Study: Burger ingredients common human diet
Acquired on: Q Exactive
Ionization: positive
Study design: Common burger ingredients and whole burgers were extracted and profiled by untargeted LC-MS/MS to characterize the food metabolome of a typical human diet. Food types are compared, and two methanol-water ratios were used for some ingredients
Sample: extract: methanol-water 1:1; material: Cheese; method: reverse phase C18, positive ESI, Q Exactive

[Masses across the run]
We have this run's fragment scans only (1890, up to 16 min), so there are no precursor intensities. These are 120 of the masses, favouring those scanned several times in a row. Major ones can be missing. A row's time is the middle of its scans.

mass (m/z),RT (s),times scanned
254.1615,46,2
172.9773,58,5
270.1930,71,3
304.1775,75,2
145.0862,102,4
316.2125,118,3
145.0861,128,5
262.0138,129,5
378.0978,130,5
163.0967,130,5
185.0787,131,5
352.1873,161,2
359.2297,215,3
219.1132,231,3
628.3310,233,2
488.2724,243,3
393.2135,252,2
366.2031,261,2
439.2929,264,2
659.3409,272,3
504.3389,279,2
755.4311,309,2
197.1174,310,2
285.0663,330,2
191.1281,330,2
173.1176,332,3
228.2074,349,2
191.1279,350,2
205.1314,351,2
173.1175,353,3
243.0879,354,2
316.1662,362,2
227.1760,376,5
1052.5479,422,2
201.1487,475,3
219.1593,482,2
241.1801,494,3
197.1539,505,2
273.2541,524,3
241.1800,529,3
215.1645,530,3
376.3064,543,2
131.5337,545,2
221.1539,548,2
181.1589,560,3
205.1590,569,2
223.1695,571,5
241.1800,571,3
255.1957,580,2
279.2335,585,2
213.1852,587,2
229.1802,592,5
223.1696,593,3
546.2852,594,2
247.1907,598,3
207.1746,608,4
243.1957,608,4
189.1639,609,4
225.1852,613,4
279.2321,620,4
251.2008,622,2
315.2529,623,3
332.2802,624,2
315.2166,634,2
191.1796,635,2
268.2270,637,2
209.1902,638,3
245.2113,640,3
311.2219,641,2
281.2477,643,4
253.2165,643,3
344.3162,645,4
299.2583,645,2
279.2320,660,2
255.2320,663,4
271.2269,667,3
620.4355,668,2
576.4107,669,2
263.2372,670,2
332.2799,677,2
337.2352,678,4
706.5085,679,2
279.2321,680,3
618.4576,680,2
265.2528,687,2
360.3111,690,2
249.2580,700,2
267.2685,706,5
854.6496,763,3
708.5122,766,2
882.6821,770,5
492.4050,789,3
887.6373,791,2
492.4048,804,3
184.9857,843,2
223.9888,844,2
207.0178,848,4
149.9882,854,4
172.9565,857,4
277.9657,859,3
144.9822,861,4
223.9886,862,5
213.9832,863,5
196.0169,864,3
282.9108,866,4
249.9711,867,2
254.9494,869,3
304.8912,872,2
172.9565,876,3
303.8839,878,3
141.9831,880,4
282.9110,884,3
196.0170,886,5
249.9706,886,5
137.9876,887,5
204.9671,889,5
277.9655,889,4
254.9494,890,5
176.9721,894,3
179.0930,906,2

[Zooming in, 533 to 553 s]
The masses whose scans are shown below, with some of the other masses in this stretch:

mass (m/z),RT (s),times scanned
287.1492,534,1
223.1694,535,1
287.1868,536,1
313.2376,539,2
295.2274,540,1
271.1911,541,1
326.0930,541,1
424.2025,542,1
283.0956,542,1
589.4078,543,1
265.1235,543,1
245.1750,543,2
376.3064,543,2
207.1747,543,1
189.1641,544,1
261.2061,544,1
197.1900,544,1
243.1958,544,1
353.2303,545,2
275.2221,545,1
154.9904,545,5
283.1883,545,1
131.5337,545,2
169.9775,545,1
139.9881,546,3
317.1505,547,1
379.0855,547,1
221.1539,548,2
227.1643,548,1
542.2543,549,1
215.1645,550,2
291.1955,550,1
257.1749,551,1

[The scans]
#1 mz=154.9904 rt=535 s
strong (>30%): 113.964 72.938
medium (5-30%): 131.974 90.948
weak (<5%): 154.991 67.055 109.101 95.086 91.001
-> Reads as inorganic or metal-containing ion. Confidence 0.80.

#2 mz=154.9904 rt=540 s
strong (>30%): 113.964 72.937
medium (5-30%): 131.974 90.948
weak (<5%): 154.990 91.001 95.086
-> Reads as inorganic or metal-containing ion. Confidence 0.80.

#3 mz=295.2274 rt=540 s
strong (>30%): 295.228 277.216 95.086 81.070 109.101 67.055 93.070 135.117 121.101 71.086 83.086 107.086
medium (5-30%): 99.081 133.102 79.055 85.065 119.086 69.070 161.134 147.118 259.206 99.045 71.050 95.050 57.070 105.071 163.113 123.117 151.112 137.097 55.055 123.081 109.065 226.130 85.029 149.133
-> Composition C18H31O3+; not identified further. Confidence 1.00.
Fragment ions:
m/z 295.228 C18H31O3+ precursor
m/z 277.216 C18H29O2+
m/z 259.206 C18H27O+
m/z 163.113 C11H15O+
m/z 161.134 C12H17+
m/z 151.112 C10H15O+
m/z 149.133 C11H17+
m/z 147.118 C11H15+
m/z 137.097 C9H13O+
m/z 135.117 C10H15+
m/z 133.102 C10H13+
m/z 123.117 C9H15+
m/z 123.081 C8H11O+
m/z 121.101 C9H13+
m/z 119.086 C9H11+
m/z 109.101 C8H13+
m/z 109.065 C7H9O+
m/z 107.086 C8H11+
m/z 105.071 C8H9+
m/z 99.081 C6H11O+
m/z 99.045 C5H7O2+
m/z 95.086 C7H11+
m/z 95.050 C6H7O+
m/z 93.070 C7H9+
m/z 85.065 C5H9O+
m/z 85.029 C4H5O2+
m/z 83.086 C6H11+
m/z 81.070 C6H9+
m/z 79.055 C6H7+
m/z 71.086 C5H11+
m/z 71.050 C4H7O+
m/z 69.070 C5H9+
m/z 67.055 C5H7+
m/z 57.070 C4H9+
m/z 55.055 C4H7+

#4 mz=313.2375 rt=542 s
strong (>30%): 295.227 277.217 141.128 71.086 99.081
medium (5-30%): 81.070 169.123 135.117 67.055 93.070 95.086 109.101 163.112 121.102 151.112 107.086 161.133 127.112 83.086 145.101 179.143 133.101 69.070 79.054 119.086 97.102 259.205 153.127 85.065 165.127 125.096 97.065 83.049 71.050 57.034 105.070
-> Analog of FA 18:2;O; mass difference +15.9949, +O. So [M+H]+ of C18H32O4. Likely change: an extra oxygen (hydroxylated or oxidized form). The link is tentative.
Fragment ions:
m/z 295.227 C18H31O3+
m/z 277.217 C18H29O2+
m/z 259.205 C18H27O+
m/z 179.143 C12H19O+
m/z 169.123 C10H17O2+
m/z 165.127 C11H17O+
m/z 163.112 C11H15O+
m/z 161.133 C12H17+
m/z 153.127 C10H17O+
m/z 151.112 C10H15O+
m/z 145.101 C11H13+
m/z 135.117 C10H15+
m/z 133.101 C10H13+
m/z 127.112 C8H15O+
m/z 125.096 C8H13O+
m/z 121.102 C9H13+
m/z 119.086 C9H11+
m/z 109.101 C8H13+
m/z 107.086 C8H11+
m/z 105.070 C8H9+
m/z 99.081 C6H11O+
m/z 97.102 C7H13+
m/z 97.065 C6H9O+
m/z 95.086 C7H11+
m/z 93.070 C7H9+
m/z 85.065 C5H9O+
m/z 83.086 C6H11+
m/z 83.049 C5H7O+
m/z 81.070 C6H9+
m/z 79.054 C6H7+
m/z 71.086 C5H11+
m/z 71.050 C4H7O+
m/z 69.070 C5H9+
m/z 67.055 C5H7+

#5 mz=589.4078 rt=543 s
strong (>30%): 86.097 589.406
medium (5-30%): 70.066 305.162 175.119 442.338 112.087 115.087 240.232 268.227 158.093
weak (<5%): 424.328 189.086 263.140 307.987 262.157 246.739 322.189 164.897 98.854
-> Candidate ion formulas, none certain: C31H53N6O5+, score 0.12. Small ions: 158.093 C6H12N3O2+, 115.087 C5H11N2O+, 112.087 C5H10N3+, 86.097 C5H12N+, 70.066 C4H8N+.

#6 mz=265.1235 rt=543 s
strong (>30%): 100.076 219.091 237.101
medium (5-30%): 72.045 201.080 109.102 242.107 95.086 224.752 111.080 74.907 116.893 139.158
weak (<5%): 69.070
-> Small ions: 100.076 C5H10NO+, 95.086 C7H11+, 72.045 C3H6NO+.

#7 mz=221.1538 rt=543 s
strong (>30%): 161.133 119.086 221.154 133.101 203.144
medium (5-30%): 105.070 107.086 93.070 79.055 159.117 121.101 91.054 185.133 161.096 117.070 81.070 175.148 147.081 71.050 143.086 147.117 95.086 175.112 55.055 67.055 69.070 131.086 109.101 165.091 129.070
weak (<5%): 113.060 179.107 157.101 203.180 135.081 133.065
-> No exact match. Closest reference: Walleminone, C=C1CC(O)C(O)C(C)C(=O)CC2C1CC2(C)C ([M+H-H2O]+ 235.1693), shifted by -14.0157 (-CH2). That gives C14H21O2+. Treat the relationship as a lead only.
Fragment ions:
m/z 221.154 C14H21O2+ precursor
m/z 203.144 C14H19O+
m/z 185.133 C14H17+
m/z 175.148 C13H19+
m/z 175.112 C12H15O+
m/z 165.091 C10H13O2+
m/z 161.133 C12H17+
m/z 161.096 C11H13O+
m/z 159.117 C12H15+
m/z 157.101 C12H13+
m/z 147.117 C11H15+
m/z 147.081 C10H11O+
m/z 143.086 C11H11+
m/z 135.081 C9H11O+
m/z 133.101 C10H13+
m/z 133.065 C9H9O+
m/z 131.086 C10H11+
m/z 121.101 C9H13+
m/z 119.086 C9H11+
m/z 117.070 C9H9+
m/z 113.060 C6H9O2+
m/z 109.101 C8H13+
m/z 107.086 C8H11+
m/z 105.070 C8H9+
m/z 95.086 C7H11+
m/z 93.070 C7H9+
m/z 91.054 C7H7+
m/z 81.070 C6H9+
m/z 79.055 C6H7+
m/z 69.070 C5H9+
m/z 67.055 C5H7+
m/z 55.055 C4H7+

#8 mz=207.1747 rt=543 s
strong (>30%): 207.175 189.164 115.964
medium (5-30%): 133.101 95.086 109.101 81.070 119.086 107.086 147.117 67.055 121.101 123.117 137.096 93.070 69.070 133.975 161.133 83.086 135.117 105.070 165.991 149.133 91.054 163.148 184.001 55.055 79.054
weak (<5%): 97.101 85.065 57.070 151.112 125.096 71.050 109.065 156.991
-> Composition C14H23O+; not identified further. Confidence 1.00.
Fragment ions:
m/z 207.175 C14H23O+ precursor
m/z 189.164 C14H21+
m/z 163.148 C12H19+
m/z 161.133 C12H17+
m/z 151.112 C10H15O+
m/z 149.133 C11H17+
m/z 147.117 C11H15+
m/z 137.096 C9H13O+
m/z 135.117 C10H15+
m/z 133.101 C10H13+
m/z 125.096 C8H13O+
m/z 123.117 C9H15+
m/z 121.101 C9H13+
m/z 119.086 C9H11+
m/z 109.101 C8H13+
m/z 107.086 C8H11+
m/z 105.070 C8H9+
m/z 97.101 C7H13+
m/z 95.086 C7H11+
m/z 93.070 C7H9+
m/z 91.054 C7H7+
m/z 85.065 C5H9O+
m/z 83.086 C6H11+
m/z 81.070 C6H9+
m/z 79.054 C6H7+
m/z 69.070 C5H9+
m/z 67.055 C5H7+
m/z 57.070 C4H9+
m/z 55.055 C4H7+

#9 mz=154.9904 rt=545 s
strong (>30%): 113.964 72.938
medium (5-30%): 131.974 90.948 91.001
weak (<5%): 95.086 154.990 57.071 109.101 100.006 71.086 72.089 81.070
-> Reads as inorganic or metal-containing ion. Confidence 0.80.

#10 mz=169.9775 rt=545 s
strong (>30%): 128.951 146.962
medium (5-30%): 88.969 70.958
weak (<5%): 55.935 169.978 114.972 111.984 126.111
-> Reads as inorganic or metal-containing ion. Confidence 0.80.

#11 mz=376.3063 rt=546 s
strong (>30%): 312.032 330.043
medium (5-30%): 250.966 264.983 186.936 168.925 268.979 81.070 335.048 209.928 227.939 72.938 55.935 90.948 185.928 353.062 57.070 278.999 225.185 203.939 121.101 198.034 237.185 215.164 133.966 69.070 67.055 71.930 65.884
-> Composition C20H42NO5+; not identified further. A better scan would help confirm this. Some main peaks are unassigned, so the spectrum may be mixed.

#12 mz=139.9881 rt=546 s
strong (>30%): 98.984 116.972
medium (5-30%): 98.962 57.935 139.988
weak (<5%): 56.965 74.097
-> Reads as inorganic or metal-containing ion. Confidence 0.80.

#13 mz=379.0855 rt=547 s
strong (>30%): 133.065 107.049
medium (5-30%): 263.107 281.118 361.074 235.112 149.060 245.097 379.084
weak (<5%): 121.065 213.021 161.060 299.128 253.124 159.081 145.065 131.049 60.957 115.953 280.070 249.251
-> Tentatively Enterolactone 3''-sulfate, O=C1OCC(Cc2cccc(OS(=O)(=O)O)c2)C1Cc1cccc(O)c1 or a related isomer (C18H18O7S, [M+H]+). Confidence 0.52.
Fragment ions:
m/z 379.084 C18H19O7S+ precursor
m/z 361.074 C18H17O6S+
m/z 281.118 C18H17O3+
m/z 235.112 C17H15O+
m/z 149.060 C9H9O2+
m/z 133.065 C9H9O+
m/z 121.065 C8H9O+
m/z 107.049 C7H7O+

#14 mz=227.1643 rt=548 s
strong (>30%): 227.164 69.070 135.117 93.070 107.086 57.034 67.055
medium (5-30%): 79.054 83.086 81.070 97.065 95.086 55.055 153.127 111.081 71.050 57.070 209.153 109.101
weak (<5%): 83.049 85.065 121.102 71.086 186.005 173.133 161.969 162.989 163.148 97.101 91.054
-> Composition C13H23O3+; not identified further. Confidence 1.00.
Fragment ions:
m/z 227.164 C13H23O3+ precursor
m/z 209.153 C13H21O2+
m/z 173.133 C13H17+
m/z 153.127 C10H17O+
m/z 135.117 C10H15+
m/z 121.102 C9H13+
m/z 111.081 C7H11O+
m/z 109.101 C8H13+
m/z 107.086 C8H11+
m/z 97.065 C6H9O+
m/z 95.086 C7H11+
m/z 93.070 C7H9+
m/z 85.065 C5H9O+
m/z 83.086 C6H11+
m/z 83.049 C5H7O+
m/z 81.070 C6H9+
m/z 79.054 C6H7+
m/z 71.086 C5H11+
m/z 71.050 C4H7O+
m/z 69.070 C5H9+
m/z 67.055 C5H7+
m/z 57.070 C4H9+
m/z 57.034 C3H5O+
m/z 55.055 C4H7+

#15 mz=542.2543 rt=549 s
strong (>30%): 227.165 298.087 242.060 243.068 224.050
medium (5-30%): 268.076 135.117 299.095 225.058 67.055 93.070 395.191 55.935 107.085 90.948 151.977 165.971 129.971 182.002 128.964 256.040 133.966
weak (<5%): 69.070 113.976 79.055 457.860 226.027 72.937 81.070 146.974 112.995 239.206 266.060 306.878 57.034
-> Small ions: 135.117 C10H15+, 107.085 C8H11+, 93.070 C7H9+, 67.055 C5H7+.

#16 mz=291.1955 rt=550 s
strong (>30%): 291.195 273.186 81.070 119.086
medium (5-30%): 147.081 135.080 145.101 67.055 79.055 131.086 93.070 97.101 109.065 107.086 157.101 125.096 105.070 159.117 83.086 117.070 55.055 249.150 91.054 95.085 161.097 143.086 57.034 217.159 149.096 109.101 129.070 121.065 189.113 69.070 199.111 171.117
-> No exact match. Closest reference: FA 18:2;O3 ([M+H-2H2O]+ 293.2111), shifted by -2.0157 (-H2). That gives C18H27O3+. The formula is firmer than the structure.
Fragment ions:
m/z 291.195 C18H27O3+ precursor
m/z 273.186 C18H25O2+
m/z 171.117 C13H15+
m/z 161.097 C11H13O+
m/z 159.117 C12H15+
m/z 157.101 C12H13+
m/z 149.096 C10H13O+
m/z 147.081 C10H11O+
m/z 145.101 C11H13+
m/z 143.086 C11H11+
m/z 135.080 C9H11O+
m/z 131.086 C10H11+
m/z 129.070 C10H9+
m/z 125.096 C8H13O+
m/z 121.065 C8H9O+
m/z 119.086 C9H11+
m/z 117.070 C9H9+
m/z 109.101 C8H13+
m/z 109.065 C7H9O+
m/z 107.086 C8H11+
m/z 105.070 C8H9+
m/z 97.101 C7H13+
m/z 95.085 C7H11+
m/z 93.070 C7H9+
m/z 91.054 C7H7+
m/z 83.086 C6H11+
m/z 81.070 C6H9+
m/z 79.055 C6H7+
m/z 69.070 C5H9+
m/z 67.055 C5H7+
m/z 55.055 C4H7+

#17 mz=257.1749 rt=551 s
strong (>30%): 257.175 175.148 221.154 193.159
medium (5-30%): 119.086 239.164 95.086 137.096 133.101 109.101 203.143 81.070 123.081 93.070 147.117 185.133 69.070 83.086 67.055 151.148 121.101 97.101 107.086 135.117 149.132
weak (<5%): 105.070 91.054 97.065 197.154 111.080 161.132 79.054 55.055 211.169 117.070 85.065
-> A weak lead: FA 14:2;O2, C14H24O4, [M+H]+. Confidence 0.66.
Fragment ions:
m/z 257.175 C14H25O4+ precursor
m/z 239.164 C14H23O3+
m/z 221.154 C14H21O2+
m/z 211.169 C13H23O2+
m/z 203.143 C14H19O+
m/z 197.154 C12H21O2+
m/z 193.159 C13H21O+
m/z 185.133 C14H17+
m/z 175.148 C13H19+
m/z 161.132 C12H17+
m/z 151.148 C11H19+
m/z 149.132 C11H17+
m/z 147.117 C11H15+
m/z 137.096 C9H13O+
m/z 135.117 C10H15+
m/z 133.101 C10H13+
m/z 123.081 C8H11O+
m/z 121.101 C9H13+
m/z 119.086 C9H11+
m/z 117.070 C9H9+
m/z 111.080 C7H11O+
m/z 109.101 C8H13+
m/z 107.086 C8H11+
m/z 105.070 C8H9+
m/z 97.101 C7H13+
m/z 97.065 C6H9O+
m/z 95.086 C7H11+
m/z 93.070 C7H9+
m/z 91.054 C7H7+
m/z 85.065 C5H9O+
m/z 83.086 C6H11+
m/z 81.070 C6H9+
m/z 79.054 C6H7+
m/z 69.070 C5H9+
m/z 67.055 C5H7+
m/z 55.055 C4H7+

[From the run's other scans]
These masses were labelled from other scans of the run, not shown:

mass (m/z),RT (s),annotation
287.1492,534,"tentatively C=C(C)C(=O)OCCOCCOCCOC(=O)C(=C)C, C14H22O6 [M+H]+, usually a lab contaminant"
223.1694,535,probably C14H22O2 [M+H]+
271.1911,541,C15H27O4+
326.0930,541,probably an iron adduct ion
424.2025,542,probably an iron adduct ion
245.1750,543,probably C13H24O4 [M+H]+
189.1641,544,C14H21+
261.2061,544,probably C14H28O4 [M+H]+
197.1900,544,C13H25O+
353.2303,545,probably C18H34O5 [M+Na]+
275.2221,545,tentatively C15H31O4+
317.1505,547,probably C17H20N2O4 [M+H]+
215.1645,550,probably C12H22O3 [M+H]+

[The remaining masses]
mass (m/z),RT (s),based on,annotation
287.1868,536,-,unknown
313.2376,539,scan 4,probably C18H32O4 [M+H]+
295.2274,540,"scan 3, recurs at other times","C18H31O3+ (perhaps background, or a peak's tail)"
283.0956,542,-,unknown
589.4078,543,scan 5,unknown
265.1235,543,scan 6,unknown
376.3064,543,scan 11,probably C20H42NO5+ (the spectrum may be mixed)
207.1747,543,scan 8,C14H23O+
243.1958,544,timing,probably [M+H-H2O]+ of the molecule that gives 261.2061 (C14H28O4)
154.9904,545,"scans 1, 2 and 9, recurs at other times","probably an inorganic or metal-containing ion (perhaps background, or a peak's tail)"
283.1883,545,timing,probably [M+Na]+ of the molecule that gives 261.2061 (C14H28O4)
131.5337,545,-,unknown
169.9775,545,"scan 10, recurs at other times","probably an inorganic or metal-containing ion (perhaps background, or a peak's tail)"
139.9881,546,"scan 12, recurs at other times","probably an inorganic or metal-containing ion (perhaps background, or a peak's tail)"
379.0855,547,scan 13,"tentatively Enterolactone 3''-sulfate or an isomer, C18H18O7S [M+H]+"
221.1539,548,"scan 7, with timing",probably [M+H-2H2O]+ of the molecule that gives 257.1749 (tentatively FA 14:2;O2)
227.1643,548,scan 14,C13H23O3+
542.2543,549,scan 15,unknown
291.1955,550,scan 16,C18H27O3+
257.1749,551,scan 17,"tentatively FA 14:2;O2, C14H24O4 [M+H]+"

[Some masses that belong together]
- At 544 s, 3 masses probably come from one molecule, C14H28O4: 261.2061 [M+H]+, 283.1883 [M+Na]+ and 243.1958 [M+H-H2O]+.
- At 551 s, 2 masses probably come from one molecule, tentatively FA 14:2;O2 (C14H24O4): 257.1749 [M+H]+ and 221.1539 [M+H-2H2O]+.